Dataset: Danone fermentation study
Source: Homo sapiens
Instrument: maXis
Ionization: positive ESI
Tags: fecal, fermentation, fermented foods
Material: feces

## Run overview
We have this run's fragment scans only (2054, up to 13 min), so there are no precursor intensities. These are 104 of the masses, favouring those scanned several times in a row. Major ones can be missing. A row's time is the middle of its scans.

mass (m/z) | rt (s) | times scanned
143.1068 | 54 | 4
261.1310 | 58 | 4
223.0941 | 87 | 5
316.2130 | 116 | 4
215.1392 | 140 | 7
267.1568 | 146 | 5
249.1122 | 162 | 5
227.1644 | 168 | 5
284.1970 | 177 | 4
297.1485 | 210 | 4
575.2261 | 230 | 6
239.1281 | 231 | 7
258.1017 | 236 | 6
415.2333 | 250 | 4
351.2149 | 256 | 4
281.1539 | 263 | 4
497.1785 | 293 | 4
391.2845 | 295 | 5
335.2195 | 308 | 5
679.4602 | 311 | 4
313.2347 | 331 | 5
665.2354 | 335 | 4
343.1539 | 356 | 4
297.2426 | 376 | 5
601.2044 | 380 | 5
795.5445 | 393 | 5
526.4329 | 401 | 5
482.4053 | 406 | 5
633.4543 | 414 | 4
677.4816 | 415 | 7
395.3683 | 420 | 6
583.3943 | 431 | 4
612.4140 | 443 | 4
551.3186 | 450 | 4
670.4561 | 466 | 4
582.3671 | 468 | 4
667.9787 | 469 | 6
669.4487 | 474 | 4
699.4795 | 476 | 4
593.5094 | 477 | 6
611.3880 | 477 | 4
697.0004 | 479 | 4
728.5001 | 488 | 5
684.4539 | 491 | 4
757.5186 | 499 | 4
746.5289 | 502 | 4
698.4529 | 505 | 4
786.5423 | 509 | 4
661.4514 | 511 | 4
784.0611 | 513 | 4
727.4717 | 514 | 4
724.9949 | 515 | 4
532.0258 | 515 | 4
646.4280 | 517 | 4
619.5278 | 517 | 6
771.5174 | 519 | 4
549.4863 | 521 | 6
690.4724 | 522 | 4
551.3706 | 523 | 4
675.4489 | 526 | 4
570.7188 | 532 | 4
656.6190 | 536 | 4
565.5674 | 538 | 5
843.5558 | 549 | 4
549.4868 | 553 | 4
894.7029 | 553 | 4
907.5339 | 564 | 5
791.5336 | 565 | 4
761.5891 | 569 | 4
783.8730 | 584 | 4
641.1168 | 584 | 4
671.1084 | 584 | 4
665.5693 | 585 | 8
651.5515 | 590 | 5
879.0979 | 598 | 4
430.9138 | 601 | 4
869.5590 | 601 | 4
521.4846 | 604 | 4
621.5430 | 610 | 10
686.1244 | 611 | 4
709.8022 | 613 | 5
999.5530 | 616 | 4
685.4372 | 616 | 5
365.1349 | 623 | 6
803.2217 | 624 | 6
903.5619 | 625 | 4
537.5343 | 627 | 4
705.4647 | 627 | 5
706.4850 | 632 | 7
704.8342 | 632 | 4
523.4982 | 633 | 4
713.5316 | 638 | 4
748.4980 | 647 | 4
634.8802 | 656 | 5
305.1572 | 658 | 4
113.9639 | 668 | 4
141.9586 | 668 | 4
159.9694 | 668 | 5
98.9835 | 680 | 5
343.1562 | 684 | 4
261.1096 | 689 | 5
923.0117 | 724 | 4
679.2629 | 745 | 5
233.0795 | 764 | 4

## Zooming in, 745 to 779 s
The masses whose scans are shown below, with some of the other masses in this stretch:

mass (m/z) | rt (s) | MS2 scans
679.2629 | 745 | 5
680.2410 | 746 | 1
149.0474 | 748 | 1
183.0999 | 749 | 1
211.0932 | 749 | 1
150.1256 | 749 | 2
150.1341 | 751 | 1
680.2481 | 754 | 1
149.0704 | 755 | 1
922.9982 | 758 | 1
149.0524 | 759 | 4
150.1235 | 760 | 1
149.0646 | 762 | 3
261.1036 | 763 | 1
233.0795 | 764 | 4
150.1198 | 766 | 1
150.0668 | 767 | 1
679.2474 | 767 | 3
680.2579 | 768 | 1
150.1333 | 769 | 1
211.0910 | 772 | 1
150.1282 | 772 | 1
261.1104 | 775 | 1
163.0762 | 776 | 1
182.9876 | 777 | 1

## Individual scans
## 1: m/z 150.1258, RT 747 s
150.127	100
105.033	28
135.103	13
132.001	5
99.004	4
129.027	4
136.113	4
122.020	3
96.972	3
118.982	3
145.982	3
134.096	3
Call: Ion formula probably C10H16N+.

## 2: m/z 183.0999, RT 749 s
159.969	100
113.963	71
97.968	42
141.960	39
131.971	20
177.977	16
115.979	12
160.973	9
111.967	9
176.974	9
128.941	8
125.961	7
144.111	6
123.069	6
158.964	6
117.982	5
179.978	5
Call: Likely inorganic or metal-containing ion. Confidence 0.80.

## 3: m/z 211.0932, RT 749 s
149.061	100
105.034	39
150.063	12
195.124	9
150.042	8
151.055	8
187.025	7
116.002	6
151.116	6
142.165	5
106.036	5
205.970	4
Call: Ion formula probably C9H16NaO4+. A better scan would help confirm this.

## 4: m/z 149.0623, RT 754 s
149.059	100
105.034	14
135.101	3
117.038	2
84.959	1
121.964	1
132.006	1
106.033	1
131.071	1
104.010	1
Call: Not annotated.

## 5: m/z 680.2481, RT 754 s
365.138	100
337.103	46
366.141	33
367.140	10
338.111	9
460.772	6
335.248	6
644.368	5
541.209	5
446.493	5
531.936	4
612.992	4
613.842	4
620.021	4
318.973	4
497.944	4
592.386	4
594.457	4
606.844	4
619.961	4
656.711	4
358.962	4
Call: Ion formula probably C35H35N8O5S+. What was isolated is the M+1 isotope of that ion. Confidence 0.72.

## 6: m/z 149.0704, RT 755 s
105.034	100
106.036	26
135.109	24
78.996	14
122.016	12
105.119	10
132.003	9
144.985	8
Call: C8H9N2O+; most likely C8H8N2O as [M+H]+. No structure assigned. A better scan would help confirm this. Confidence 0.84.
Assigned peaks:
105.034 = C7H5O+ (loss of CH4N2)
Candidates for C8H8N2O [M+H]+, with the chance of each:
2-hydrazinylidene-1-phenylethanone, NN=CC(=O)c1ccccc1, p=12%
something else, p=88%

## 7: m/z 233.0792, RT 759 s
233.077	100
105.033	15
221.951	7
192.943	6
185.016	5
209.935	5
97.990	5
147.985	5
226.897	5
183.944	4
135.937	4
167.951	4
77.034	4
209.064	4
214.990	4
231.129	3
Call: Ion formula probably C11H14NaO4+. A better scan would help confirm this.

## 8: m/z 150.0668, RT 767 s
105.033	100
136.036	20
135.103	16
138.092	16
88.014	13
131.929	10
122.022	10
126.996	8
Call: Ion formula probably C7H8N3O+. A better scan would help confirm this.

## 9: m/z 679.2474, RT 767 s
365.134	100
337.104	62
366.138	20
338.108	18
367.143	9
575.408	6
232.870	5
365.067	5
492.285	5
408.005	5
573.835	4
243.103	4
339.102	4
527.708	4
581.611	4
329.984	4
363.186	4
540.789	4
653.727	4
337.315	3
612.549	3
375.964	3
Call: Ion formula probably C35H35N8O5S+. A better scan would help confirm this. Confidence 0.73.
Candidates for C35H34N8O5S [M+H]+, with the chance of each:
[C-]#[N+]C(=Cc1cc2c(s1)-c1ccc(N(C)CCOC(=O)NCc3ccc(COc4nc(N)nc5nc[nH]c45)cc3)cc1C2(C)C)C(=O)OC, p=21%
COC(=O)C(C#N)=Cc1cc2c(s1)-c1ccc(N(C)CCOC(=O)NCc3ccc(COc4nc(N)nc5nc[nH]c45)cc3)cc1C2(C)C, p=10%
something else, p=69%

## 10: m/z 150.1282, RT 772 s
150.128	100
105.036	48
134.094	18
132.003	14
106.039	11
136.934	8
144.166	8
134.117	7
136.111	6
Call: Ion formula probably C10H16N+. A better scan would help confirm this.

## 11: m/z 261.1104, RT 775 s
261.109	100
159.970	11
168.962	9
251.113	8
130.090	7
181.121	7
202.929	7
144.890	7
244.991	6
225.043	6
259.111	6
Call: Ion formula probably C13H18NaO4+. This ion alone may not settle the call.

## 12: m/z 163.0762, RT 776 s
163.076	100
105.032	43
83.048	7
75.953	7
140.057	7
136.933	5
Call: Ion formula probably C10H11O2+. A better scan would help confirm this.

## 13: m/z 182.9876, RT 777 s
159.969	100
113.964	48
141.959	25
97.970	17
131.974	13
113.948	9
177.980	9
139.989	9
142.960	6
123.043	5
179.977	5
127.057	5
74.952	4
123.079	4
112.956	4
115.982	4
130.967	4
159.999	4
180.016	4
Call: Likely inorganic or metal-containing ion. Confidence 0.80.

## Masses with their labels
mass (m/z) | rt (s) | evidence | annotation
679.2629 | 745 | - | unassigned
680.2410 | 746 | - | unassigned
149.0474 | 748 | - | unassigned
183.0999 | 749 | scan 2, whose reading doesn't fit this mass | unassigned
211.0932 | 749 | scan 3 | tentatively C9H16NaO4+
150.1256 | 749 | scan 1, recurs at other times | tentatively C10H16N+ (perhaps background, or a peak's tail)
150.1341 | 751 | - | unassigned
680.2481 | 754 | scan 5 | perhaps an isotope peak of C35H35N8O5S+
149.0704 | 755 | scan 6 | probably C8H8N2O [M+H]+
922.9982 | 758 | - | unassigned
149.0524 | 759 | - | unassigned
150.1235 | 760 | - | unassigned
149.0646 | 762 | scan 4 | unassigned
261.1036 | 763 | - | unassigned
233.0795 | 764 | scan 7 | tentatively C11H14NaO4+
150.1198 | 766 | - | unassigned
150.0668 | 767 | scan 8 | tentatively C7H8N3O+
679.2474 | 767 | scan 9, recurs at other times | tentatively C35H35N8O5S+ (perhaps background, or a peak's tail)
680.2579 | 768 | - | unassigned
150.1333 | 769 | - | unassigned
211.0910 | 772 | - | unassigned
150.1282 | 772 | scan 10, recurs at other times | tentatively C10H16N+ (perhaps background, or a peak's tail)
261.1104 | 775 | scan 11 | tentatively C13H18NaO4+
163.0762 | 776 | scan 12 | tentatively C10H11O2+
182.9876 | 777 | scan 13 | probably an inorganic or metal-containing ion